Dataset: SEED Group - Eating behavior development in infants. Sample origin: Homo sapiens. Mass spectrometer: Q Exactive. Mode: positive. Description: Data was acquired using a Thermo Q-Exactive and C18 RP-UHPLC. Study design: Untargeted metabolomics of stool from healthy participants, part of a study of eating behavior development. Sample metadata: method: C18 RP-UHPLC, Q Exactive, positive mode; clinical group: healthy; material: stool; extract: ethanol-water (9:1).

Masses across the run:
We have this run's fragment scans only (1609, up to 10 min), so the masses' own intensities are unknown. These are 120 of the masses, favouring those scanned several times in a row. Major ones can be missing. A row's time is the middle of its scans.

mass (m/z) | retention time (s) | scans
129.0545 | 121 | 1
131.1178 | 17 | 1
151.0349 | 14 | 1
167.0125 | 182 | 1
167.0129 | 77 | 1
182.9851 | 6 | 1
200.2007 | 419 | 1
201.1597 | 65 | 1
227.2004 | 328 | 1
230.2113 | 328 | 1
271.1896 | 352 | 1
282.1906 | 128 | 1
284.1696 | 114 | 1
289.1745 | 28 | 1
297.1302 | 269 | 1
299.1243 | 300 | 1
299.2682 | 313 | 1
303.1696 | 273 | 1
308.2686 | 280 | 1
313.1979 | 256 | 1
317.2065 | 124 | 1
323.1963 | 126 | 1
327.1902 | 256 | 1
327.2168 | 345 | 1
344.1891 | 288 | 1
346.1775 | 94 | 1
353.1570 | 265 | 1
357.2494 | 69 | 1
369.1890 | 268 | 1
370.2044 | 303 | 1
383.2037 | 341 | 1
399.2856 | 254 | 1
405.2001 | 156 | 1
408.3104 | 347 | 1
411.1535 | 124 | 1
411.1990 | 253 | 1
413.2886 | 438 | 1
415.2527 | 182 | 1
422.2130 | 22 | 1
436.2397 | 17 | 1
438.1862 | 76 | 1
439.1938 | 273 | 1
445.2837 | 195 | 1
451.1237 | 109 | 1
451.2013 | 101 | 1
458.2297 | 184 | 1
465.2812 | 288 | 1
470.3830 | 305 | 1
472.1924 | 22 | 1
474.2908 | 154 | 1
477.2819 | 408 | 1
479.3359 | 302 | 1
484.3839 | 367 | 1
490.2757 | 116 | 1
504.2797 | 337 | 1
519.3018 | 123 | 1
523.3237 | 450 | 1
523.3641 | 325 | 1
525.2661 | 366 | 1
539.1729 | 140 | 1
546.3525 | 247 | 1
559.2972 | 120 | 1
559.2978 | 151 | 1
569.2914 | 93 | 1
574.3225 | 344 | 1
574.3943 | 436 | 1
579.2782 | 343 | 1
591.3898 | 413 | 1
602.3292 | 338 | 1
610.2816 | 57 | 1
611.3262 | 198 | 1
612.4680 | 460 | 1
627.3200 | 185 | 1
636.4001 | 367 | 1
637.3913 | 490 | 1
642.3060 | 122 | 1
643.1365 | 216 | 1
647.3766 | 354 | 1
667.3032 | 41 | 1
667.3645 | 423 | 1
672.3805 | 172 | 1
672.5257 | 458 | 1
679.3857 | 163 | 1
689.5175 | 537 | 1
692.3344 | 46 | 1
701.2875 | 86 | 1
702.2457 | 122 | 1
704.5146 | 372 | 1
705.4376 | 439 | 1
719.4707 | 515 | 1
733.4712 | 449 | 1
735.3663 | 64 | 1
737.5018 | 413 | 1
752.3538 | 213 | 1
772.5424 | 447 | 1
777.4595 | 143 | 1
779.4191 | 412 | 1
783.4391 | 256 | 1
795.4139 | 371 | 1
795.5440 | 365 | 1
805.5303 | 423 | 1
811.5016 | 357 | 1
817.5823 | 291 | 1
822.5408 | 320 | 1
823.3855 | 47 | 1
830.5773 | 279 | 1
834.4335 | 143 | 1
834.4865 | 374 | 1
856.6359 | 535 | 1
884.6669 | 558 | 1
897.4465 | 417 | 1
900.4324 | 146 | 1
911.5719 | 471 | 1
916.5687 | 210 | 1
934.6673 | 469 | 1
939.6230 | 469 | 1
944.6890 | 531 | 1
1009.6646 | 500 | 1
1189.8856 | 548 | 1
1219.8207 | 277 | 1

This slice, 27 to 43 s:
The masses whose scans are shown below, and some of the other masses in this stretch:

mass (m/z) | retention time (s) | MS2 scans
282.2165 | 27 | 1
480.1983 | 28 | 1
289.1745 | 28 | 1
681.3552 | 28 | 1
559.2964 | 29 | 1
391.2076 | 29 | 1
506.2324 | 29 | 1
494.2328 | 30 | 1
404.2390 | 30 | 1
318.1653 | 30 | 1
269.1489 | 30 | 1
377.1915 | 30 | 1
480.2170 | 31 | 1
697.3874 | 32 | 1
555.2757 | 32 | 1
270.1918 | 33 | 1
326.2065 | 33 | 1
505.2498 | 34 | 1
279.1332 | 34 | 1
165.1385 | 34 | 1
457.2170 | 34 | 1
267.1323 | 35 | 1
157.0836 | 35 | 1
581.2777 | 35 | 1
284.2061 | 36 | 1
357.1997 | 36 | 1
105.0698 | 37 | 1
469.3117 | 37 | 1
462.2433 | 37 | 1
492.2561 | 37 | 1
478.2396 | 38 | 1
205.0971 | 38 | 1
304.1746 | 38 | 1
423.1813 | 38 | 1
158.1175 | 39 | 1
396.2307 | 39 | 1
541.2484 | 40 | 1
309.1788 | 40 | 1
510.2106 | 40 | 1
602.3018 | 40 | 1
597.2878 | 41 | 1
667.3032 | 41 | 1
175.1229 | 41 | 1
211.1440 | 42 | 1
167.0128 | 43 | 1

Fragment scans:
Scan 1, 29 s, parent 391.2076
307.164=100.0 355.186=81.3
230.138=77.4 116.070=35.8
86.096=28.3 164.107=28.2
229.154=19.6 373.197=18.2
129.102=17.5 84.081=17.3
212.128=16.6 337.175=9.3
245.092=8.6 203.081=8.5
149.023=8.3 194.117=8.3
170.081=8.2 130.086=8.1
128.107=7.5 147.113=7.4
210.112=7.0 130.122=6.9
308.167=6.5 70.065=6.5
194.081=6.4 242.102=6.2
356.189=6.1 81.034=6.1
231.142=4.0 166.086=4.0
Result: C17H31N2O8+; most likely C17H30N2O8 as [M+H]+. No structure assigned. Class: Carboxylic acids and derivatives.
Peak formulas, by exact mass: 70.065: C4H8N+ | 81.034: C5H5O+ | 84.081: C5H10N+ | 86.096: C5H12N+ | 116.070: C5H10NO2+ | 128.107: C7H14NO+ | 129.102: C6H13N2O+ | 130.086: C6H12NO2+ | 130.122: C7H16NO+ | 147.113: C6H15N2O2+ | 149.023: C8H5O3+ | 164.107: C10H14NO+ | 166.086: C9H12NO2+ | 170.081: C8H12NO3+ | 194.081: C10H12NO3+ | 194.117: C11H16NO2+ | 203.081: C11H11N2O2+ | 210.112: C11H16NO3+ | 212.128: C11H18NO3+ | 229.154: C11H21N2O3+ | 230.138: C11H20NO4+ | 242.102: C11H16NO5+ | 307.164: C16H23N2O4+ | 337.175: C17H25N2O5+ loss of 3 H2O | 355.186: C17H27N2O6+ loss of 2 H2O | 373.197: C17H29N2O7+ loss of H2O
Ranked candidates for C17H30N2O8 [M+H]+: CC(C)CC(NCC(=O)C(O)C(O)C(O)CO)C(=O)N1CCCC1C(=O)O (in silico) (0.15) | none of these (0.85)

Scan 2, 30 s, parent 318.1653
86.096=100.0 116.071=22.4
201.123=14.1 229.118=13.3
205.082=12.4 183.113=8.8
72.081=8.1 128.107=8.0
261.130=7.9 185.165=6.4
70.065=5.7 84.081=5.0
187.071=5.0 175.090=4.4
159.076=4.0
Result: [M+H]+ of C13H23N3O6; a weak lead is Ile-Asp-Ala, CCC(C)C(N)C(=O)NC(CC(=O)O)C(=O)NC(C)C(=O)O or something close to it. Class: Polypeptides.
Peak formulas, by exact mass: 70.065: C4H8N+ | 72.081: C4H10N+ | 84.081: C5H10N+ | 86.096: C5H12N+ | 116.071: C5H10NO2+ | 128.107: C7H14NO+ | 159.076: C6H11N2O3+ | 183.113: C9H15N2O2+ | 185.165: C10H21N2O+ | 187.071: C7H11N2O4+ | 201.123: C9H17N2O3+ | 205.082: C7H13N2O5+ | 229.118: C10H17N2O4+ loss of C3H7NO2
Ranked candidates for C13H23N3O6 [M+H]+: Ile-Asp-Ala, CCC(C)C(N)C(=O)NC(CC(=O)O)C(=O)NC(C)C(=O)O (0.43) | Leu-Asp-Ala, CC(C)CC(N)C(=O)NC(CC(=O)O)C(=O)NC(C)C(=O)O (0.09) | none of these (0.48)

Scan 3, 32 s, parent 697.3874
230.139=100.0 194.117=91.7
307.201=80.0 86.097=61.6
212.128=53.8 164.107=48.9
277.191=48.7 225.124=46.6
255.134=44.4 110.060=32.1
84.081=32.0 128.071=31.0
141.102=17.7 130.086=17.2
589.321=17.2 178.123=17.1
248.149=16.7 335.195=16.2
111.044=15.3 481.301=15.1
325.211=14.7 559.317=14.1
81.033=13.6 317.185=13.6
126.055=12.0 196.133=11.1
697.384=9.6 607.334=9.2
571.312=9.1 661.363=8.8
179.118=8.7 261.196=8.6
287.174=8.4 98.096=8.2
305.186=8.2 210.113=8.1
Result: Small ions: 164.107 C10H14NO+, 141.102 C7H13N2O+, 130.086 C6H12NO2+, 128.071 C6H10NO2+, 111.044 C6H7O2+, 110.060 C6H8NO+, 98.096 C6H12N+, 86.097 C5H12N+, 84.081 C5H10N+, 81.033 C5H5O+. Possible markers: 86.097 (leucine or isoleucine immonium), 84.081 (lysine or pipecolate immonium). No formula scored well. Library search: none.

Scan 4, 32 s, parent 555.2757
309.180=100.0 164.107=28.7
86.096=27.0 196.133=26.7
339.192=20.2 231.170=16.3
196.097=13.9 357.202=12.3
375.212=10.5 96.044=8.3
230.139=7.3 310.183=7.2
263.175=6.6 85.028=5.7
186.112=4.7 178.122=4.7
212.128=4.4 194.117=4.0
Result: Best ion formula, uncertain: C23H43N2O13+.
Peak formulas, by exact mass: 85.028: C4H5O2+ | 86.096: C5H12N+ | 96.044: C5H6NO+ | 164.107: C10H14NO+ | 178.122: C11H16NO+ | 186.112: C9H16NO3+ | 194.117: C11H16NO2+ | 196.097: C10H14NO3+ | 196.133: C11H18NO2+ | 212.128: C11H18NO3+ | 230.139: C11H20NO4+ | 231.170: C11H23N2O3+ | 263.175: C15H23N2O2+ | 357.202: C17H29N2O6+ | 375.212: C17H31N2O7+

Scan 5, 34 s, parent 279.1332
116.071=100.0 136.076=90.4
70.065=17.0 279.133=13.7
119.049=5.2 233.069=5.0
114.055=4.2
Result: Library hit: tyrosyl-proline; C14H18N2O4; [M+H]+; NC(Cc1ccc(O)cc1)C(=O)N1CCCC1C(=O)O. (Organic acids and derivatives > Carboxylic acids and derivatives).
Peak formulas, by exact mass: 70.065: C4H8N+ pyrrolinium (proline/pyrrolidine immonium) | 114.055: C5H8NO2+ | 116.071: C5H10NO2+ | 119.049: C8H7O+ | 136.076: C8H10NO+ tyrosine immonium | 279.133: C14H19N2O4+ (precursor)

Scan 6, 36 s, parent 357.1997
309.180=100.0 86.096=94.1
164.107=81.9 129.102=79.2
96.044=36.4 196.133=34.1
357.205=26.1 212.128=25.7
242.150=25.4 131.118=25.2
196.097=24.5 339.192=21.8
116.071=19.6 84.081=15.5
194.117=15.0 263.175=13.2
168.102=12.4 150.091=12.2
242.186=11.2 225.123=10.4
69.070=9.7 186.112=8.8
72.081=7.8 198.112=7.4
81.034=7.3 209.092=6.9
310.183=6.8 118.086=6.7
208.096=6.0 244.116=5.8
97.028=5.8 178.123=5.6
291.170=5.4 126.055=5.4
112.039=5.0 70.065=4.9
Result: Small ions: 164.107 C10H14NO+, 150.091 C9H12NO+, 131.118 C6H15N2O+, 129.102 C6H13N2O+, 126.055 C6H8NO2+, 118.086 C5H12NO2+, 116.071 C5H10NO2+, 112.039 C5H6NO2+, 97.028 C5H5O2+, 96.044 C5H6NO+, 86.096 C5H12N+, 84.081 C5H10N+, 81.034 C5H5O+, 72.081 C4H10N+, 69.070 C5H9+. Possible markers: 86.096 (leucine or isoleucine immonium), 84.081 (lysine or pipecolate immonium). No formula scored well. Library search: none.

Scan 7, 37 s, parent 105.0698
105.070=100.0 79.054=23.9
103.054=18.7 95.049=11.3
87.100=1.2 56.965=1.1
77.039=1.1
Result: Ion formula C8H9+; adduct and structure open.

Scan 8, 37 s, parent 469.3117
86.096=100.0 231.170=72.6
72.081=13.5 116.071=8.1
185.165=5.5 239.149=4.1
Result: Small ions: 116.071 C5H10NO2+, 86.096 C5H12N+, 72.081 C4H10N+. Possible markers: 86.096 (leucine or isoleucine immonium). Candidate ion formulas, none certain: C21H45N2O9+ 0.12. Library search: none.

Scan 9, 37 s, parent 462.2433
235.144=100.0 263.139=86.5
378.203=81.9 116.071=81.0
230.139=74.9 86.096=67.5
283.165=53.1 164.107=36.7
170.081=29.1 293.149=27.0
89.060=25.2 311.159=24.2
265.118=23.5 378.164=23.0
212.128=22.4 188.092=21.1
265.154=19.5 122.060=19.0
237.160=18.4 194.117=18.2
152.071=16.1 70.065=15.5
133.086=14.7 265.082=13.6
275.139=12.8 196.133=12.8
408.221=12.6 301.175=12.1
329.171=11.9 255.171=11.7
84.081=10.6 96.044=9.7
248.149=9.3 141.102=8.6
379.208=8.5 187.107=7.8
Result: C20H36N3O9+; most likely C20H35N3O9 as [M+H]+. No structure assigned.
Peak formulas, by exact mass: 70.065: C4H8N+ | 84.081: C5H10N+ | 86.096: C5H12N+ | 89.060: C4H9O2+ | 96.044: C5H6NO+ | 116.071: C5H10NO2+ | 122.060: C7H8NO+ | 141.102: C7H13N2O+ | 152.071: C8H10NO2+ | 164.107: C10H14NO+ | 170.081: C8H12NO3+ | 187.107: C8H15N2O3+ | 188.092: C8H14NO4+ | 194.117: C11H16NO2+ | 196.133: C11H18NO2+ | 212.128: C11H18NO3+ | 230.139: C11H20NO4+ | 235.144: C13H19N2O2+ | 237.160: C13H21N2O2+ | 248.149: C11H22NO5+ | 255.171: C13H23N2O3+ | 265.154: C14H21N2O3+ | 283.165: C14H23N2O4+ | 301.175: C14H25N2O5+ | 311.159: C15H23N2O5+ | 329.171: C15H25N2O6+ | 378.164: C15H26N2O9+• | 378.203: C19H28N3O5+
Ranked candidates for C20H35N3O9 [M+H]+: CC(C)CC(NC(=O)C(C)NCC(=O)C(O)C(O)C(O)CO)C(=O)N1CCCC1C(=O)O (in silico) (0.07) | CCC(C)C(NC(=O)C(C)NCC(=O)C(O)C(O)C(O)CO)C(=O)N1CCCC1C(=O)O (in silico) (0.05) | none of these (0.88)

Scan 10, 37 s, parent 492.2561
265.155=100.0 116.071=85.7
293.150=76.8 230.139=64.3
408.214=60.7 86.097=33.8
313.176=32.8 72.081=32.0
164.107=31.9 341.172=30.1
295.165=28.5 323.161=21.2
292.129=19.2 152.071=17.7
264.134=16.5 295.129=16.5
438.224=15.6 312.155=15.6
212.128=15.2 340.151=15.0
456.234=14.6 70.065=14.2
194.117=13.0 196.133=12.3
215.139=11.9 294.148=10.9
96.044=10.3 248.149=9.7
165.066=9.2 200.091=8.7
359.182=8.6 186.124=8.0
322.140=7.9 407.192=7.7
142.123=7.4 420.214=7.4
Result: C21H38N3O10+; most likely C21H37N3O10 as [M+H]+. No structure assigned. Class: Carboxylic acids and derivatives.
Peak formulas, by exact mass: 70.065: C4H8N+ | 72.081: C4H10N+ | 86.097: C5H12N+ | 96.044: C5H6NO+ | 116.071: C5H10NO2+ | 142.123: C8H16NO+ | 152.071: C8H10NO2+ | 164.107: C10H14NO+ | 165.066: C8H9N2O2+ | 186.124: C8H16N3O2+ | 194.117: C11H16NO2+ | 196.133: C11H18NO2+ | 200.091: C9H14NO4+ | 212.128: C11H18NO3+ | 215.139: C10H19N2O3+ | 230.139: C11H20NO4+ | 248.149: C11H22NO5+ | 264.134: C13H18N3O3+ | 265.155: C14H21N2O3+ | 295.165: C15H23N2O4+ | 312.155: C14H22N3O5+ | 313.176: C15H25N2O5+ | 340.151: C17H24O7+• | 341.172: C16H25N2O6+ | 359.182: C16H27N2O7+ | 407.192: C18H31O10+ loss of C3H7N3 | 408.214: C20H30N3O6+ | 420.214: C21H30N3O6+ | 438.224: C21H32N3O7+ loss of 3 H2O | 456.234: C21H34N3O8+ loss of 2 H2O
Ranked candidates for C21H37N3O10 [M+H]+: CC(C)CC(NCC(=O)C(O)C(O)C(O)CO)C(=O)NC(C(=O)N1CCCC1C(=O)O)C(C)O (in silico) (0.09) | CCC(C)C(NCC(=O)C(O)C(O)C(O)CO)C(=O)NC(C(=O)N1CCCC1C(=O)O)C(C)O (in silico) (0.05) | none of these (0.86)

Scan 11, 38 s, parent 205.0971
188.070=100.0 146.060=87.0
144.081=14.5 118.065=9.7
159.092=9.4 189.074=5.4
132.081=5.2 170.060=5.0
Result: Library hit: Tryptophan; C11H12N2O2; [M+H]+; NC(Cc1c[nH]c2ccccc12)C(=O)O. The spectrum does not separate it from O=C(O)CNCc1c[nH]c2ccccc12. Class: Organoheterocyclic compounds > Indoles and derivatives.
Peak formulas, by exact mass: 118.065: C8H8N+ loss of C3H5NO2 | 132.081: C9H10N+ loss of C2H3NO2 | 144.081: C10H10N+ loss of CH3NO2 | 146.060: C9H8NO+ loss of C2H5NO | 159.092: C10H11N2+ loss of CH2O2 | 170.060: C11H8NO+ loss of H2O + NH3 | 188.070: C11H10NO2+ loss of NH3

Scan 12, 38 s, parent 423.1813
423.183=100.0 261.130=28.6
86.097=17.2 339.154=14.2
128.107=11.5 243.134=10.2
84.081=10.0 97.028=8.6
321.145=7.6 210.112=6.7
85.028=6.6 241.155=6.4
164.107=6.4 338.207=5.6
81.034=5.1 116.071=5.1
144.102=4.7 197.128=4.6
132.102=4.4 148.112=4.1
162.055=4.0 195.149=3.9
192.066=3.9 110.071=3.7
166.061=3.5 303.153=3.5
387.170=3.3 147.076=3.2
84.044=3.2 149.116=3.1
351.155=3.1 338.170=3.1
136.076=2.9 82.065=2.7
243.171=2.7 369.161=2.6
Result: Neutral losses: C6H10O5 to 261.130. Small ions: 164.107 C10H14NO+, 148.112 C10H14N+, 147.076 C5H11N2O3+, 144.102 C7H14NO2+, 136.076 C8H10NO+, 132.102 C6H14NO2+, 128.107 C7H14NO+, 116.071 C5H10NO2+, 110.071 C5H8N3+, 97.028 C5H5O2+, 86.097 C5H12N+, 85.028 C4H5O2+, 84.081 C5H10N+, 84.044 C4H6NO+, 82.065 C5H8N+, 81.034 C5H5O+. Possible markers: 86.097 (leucine or isoleucine immonium), 84.081 (lysine or pipecolate immonium). No formula scored well. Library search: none.

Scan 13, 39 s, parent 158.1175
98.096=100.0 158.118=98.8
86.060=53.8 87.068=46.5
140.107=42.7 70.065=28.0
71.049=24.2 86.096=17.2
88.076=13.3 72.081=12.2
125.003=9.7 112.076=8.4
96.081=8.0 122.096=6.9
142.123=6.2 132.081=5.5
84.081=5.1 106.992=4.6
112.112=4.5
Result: C8H16NO2+; most likely C8H15NO2 as [M+H]+. No structure assigned.
Peak formulas, by exact mass: 70.065: C4H8N+ loss of C4H8O2 | 71.049: C4H7O+ loss of C4H9NO | 72.081: C4H10N+ loss of C4H6O2 | 84.081: C5H10N+ loss of C3H6O2 | 86.060: C4H8NO+ loss of C4H8O | 86.096: C5H12N+ loss of C3H4O2 | 88.076: C4H10NO+ loss of C4H6O | 96.081: C6H10N+ loss of C2H6O2 | 98.096: C6H12N+ loss of C2H4O2 | 112.076: C6H10NO+ loss of C2H6O | 112.112: C7H14N+ loss of CH2O2 | 122.096: C8H12N+ loss of 2 H2O | 140.107: C8H14NO+ loss of H2O | 158.118: C8H16NO2+ (precursor)

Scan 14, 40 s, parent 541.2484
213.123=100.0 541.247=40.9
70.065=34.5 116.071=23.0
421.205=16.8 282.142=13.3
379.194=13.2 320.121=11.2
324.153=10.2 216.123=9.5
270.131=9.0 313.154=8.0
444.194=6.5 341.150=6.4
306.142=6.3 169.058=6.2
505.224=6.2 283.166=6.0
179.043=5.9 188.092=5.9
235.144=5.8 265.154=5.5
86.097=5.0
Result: Best ion formula, uncertain: C22H38N4NaO10+.
Peak formulas, by exact mass: 70.065: C4H8N+ | 86.097: C5H12N+ | 116.071: C5H10NO2+ | 169.058: C5H10N2NaO3+ | 179.043: C6H8N2NaO3+ | 188.092: C8H14NO4+ | 213.123: C10H17N2O3+ | 216.123: C10H18NO4+ | 235.144: C13H19N2O2+ | 265.154: C14H21N2O3+ | 282.142: C11H21N3NaO4+ | 306.142: C13H21N3NaO4+ | 320.121: C13H19N3NaO5+ | 324.153: C13H23N3NaO5+ | 341.150: C19H21N2O4+ | 444.194: C17H31N3NaO9+ loss of C5H7NO | 541.247: C22H38N4NaO10+ (precursor)
Ranked candidates for C22H38N4O10 [M+Na]+: CC(C)CC(NCC(=O)C(O)C(O)C(O)CO)C(=O)NC(CCC(N)=O)C(=O)N1CCCC1C(=O)O (in silico) (0.07) | CCC(C)C(NCC(=O)C(O)C(O)C(O)CO)C(=O)NC(CCC(N)=O)C(=O)N1CCCC1C(=O)O (in silico) (0.04) | none of these (0.89)

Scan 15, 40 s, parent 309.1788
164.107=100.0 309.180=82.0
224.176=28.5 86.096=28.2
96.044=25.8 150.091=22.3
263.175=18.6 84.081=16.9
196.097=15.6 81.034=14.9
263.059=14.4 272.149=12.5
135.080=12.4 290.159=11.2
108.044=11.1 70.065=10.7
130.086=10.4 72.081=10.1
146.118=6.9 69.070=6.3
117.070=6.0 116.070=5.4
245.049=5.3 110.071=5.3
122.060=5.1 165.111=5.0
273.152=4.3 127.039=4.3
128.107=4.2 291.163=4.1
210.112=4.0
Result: C16H25N2O4+; most likely C16H24N2O4 as [M+H]+. No structure assigned.
Peak formulas, by exact mass: 69.070: C5H9+ | 70.065: C4H8N+ | 72.081: C4H10N+ | 81.034: C5H5O+ | 84.081: C5H10N+ | 86.096: C5H12N+ | 96.044: C5H6NO+ | 108.044: C6H6NO+ | 116.070: C5H10NO2+ | 117.070: C9H9+ | 122.060: C7H8NO+ | 127.039: C6H7O3+ | 128.107: C7H14NO+ | 130.086: C6H12NO2+ | 135.080: C9H11O+ | 146.118: C7H16NO2+ | 150.091: C9H12NO+ | 164.107: C10H14NO+ | 196.097: C10H14NO3+ | 210.112: C11H16NO3+ loss of C5H9NO | 263.175: C15H23N2O2+ loss of CH2O2 | 309.180: C16H25N2O4+ (precursor)

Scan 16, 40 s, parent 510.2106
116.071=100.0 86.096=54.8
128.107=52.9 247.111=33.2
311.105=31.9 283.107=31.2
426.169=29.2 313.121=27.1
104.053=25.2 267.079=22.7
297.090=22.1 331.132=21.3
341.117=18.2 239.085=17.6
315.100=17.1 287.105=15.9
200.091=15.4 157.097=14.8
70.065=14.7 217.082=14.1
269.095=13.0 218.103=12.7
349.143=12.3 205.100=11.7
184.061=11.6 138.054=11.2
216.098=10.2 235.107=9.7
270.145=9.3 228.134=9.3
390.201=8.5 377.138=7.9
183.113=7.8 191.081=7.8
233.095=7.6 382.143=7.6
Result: C20H36N3O10S+; most likely C20H35N3O10S as [M+H]+. No structure assigned.
Peak formulas, by exact mass: 70.065: C4H8N+ | 86.096: C5H12N+ | 104.053: C4H10NS+ | 116.071: C5H10NO2+ | 128.107: C7H14NO+ | 138.054: C7H8NO2+ | 157.097: C7H13N2O2+ | 183.113: C9H15N2O2+ | 184.061: C8H10NO4+ | 191.081: C10H11N2O2+ | 200.091: C9H14NO4+ | 216.098: C8H14N3O4+ | 217.082: C8H13N2O5+ | 218.103: C9H16NO5+ | 228.134: C10H18N3O3+ | 235.107: C12H15N2O3+ | 270.145: C12H20N3O4+ | 287.105: C12H19N2O4S+ | 313.121: C14H21N2O4S+ | 315.100: C13H19N2O5S+ | 331.132: C14H23N2O5S+ | 349.143: C14H25N2O6S+ | 377.138: C15H25N2O7S+ | 382.143: C17H24N3O5S+ | 426.169: C19H28N3O6S+
Ranked candidates for C20H35N3O10S [M+H]+: CSCCC(NC(=O)C(NCC(=O)C(O)C(O)C(O)CO)C(C)O)C(=O)N1CCCC1C(=O)O (in silico) (0.15) | none of these (0.85)

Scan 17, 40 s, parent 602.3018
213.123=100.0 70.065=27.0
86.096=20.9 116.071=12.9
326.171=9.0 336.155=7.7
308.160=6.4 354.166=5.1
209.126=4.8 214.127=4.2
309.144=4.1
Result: Small ions: 116.071 C5H10NO2+, 86.096 C5H12N+, 70.065 C4H8N+. Possible markers: 86.096 (leucine or isoleucine immonium), 70.065 (proline immonium). No formula scored well. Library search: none.

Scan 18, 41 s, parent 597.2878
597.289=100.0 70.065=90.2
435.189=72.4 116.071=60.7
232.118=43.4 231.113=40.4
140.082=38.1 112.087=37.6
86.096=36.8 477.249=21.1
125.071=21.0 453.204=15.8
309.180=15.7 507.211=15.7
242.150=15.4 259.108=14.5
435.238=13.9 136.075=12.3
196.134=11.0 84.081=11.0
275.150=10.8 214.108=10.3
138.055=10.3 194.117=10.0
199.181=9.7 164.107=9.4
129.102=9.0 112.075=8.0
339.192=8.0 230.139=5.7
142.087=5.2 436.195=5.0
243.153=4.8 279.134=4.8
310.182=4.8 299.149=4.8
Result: C26H41N6O10+; most likely C26H40N6O10 as [M+H]+. No structure assigned. Class: Carboxylic acids and derivatives.
Peak formulas, by exact mass: 70.065: C4H8N+ | 84.081: C5H10N+ | 86.096: C5H12N+ | 112.075: C6H10NO+ | 112.087: C5H10N3+ | 116.071: C5H10NO2+ | 125.071: C6H9N2O+ | 129.102: C6H13N2O+ | 136.075: C8H10NO+ | 138.055: C7H8NO2+ | 140.082: C6H10N3O+ | 164.107: C10H14NO+ | 194.117: C11H16NO2+ | 196.134: C11H18NO2+ | 199.181: C11H23N2O+ | 214.108: C10H16NO4+ | 230.139: C11H20NO4+ | 231.113: C13H15N2O2+ | 232.118: C10H18NO5+ | 242.150: C11H20N3O3+ | 259.108: C14H15N2O3+ | 279.134: C14H19N2O4+ | 597.289: C26H41N6O10+ (precursor)

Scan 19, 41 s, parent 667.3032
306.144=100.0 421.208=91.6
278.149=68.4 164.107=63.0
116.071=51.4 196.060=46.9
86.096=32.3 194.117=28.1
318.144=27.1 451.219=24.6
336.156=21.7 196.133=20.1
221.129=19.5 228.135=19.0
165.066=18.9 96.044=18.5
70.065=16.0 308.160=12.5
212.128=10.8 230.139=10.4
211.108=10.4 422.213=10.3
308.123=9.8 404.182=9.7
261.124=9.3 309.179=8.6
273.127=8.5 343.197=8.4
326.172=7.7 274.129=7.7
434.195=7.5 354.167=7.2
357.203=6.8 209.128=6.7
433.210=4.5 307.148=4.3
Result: Small ions: 164.107 C10H14NO+, 116.071 C5H10NO2+, 96.044 C5H6NO+, 86.096 C5H12N+, 70.065 C4H8N+. Possible markers: 86.096 (leucine or isoleucine immonium), 70.065 (proline immonium). Candidate ion formulas, none certain: C27H47N4O15+ 0.10. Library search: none.

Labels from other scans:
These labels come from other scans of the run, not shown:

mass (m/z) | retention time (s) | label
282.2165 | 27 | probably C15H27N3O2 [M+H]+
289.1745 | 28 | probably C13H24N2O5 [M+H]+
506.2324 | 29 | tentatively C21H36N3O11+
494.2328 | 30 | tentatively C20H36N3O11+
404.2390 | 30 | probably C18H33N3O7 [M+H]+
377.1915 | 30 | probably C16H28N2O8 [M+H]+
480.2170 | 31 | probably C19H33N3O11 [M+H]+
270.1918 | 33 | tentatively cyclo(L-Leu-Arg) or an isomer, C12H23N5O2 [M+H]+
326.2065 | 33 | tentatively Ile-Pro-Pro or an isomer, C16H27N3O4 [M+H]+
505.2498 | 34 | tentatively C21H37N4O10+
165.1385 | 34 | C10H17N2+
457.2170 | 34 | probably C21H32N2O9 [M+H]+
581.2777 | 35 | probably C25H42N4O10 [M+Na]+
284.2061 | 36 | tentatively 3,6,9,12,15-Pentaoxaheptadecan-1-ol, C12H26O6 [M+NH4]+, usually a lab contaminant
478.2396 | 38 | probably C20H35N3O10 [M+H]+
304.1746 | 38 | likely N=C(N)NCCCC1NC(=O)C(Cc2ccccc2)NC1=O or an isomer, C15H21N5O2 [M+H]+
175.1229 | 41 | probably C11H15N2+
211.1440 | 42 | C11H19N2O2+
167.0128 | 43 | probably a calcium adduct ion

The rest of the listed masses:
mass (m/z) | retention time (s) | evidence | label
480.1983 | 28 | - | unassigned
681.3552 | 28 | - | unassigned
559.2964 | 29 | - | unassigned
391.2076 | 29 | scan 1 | probably C17H30N2O8 [M+H]+
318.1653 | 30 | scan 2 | tentatively Ile-Asp-Ala or an isomer, C13H23N3O6 [M+H]+
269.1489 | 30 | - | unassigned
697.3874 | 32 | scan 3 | unassigned
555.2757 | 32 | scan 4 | tentatively C23H43N2O13+
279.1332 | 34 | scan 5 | putatively tyrosyl-proline, C14H18N2O4 [M+H]+
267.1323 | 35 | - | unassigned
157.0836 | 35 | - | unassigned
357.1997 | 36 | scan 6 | unassigned
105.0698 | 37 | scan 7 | probably C8H9+
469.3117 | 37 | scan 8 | unassigned
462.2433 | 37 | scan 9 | probably C20H35N3O9 [M+H]+
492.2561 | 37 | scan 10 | probably C21H37N3O10 [M+H]+
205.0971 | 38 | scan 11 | putatively Tryptophan or an isomer, C11H12N2O2 [M+H]+
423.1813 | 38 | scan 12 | unassigned
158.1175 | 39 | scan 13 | probably C8H15NO2 [M+H]+
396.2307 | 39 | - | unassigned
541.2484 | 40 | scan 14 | tentatively C22H38N4NaO10+
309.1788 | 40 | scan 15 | probably C16H24N2O4 [M+H]+
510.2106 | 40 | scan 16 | probably C20H35N3O10S [M+H]+
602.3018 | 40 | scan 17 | unassigned
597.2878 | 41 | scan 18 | probably C26H40N6O10 [M+H]+
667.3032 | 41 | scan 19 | unassigned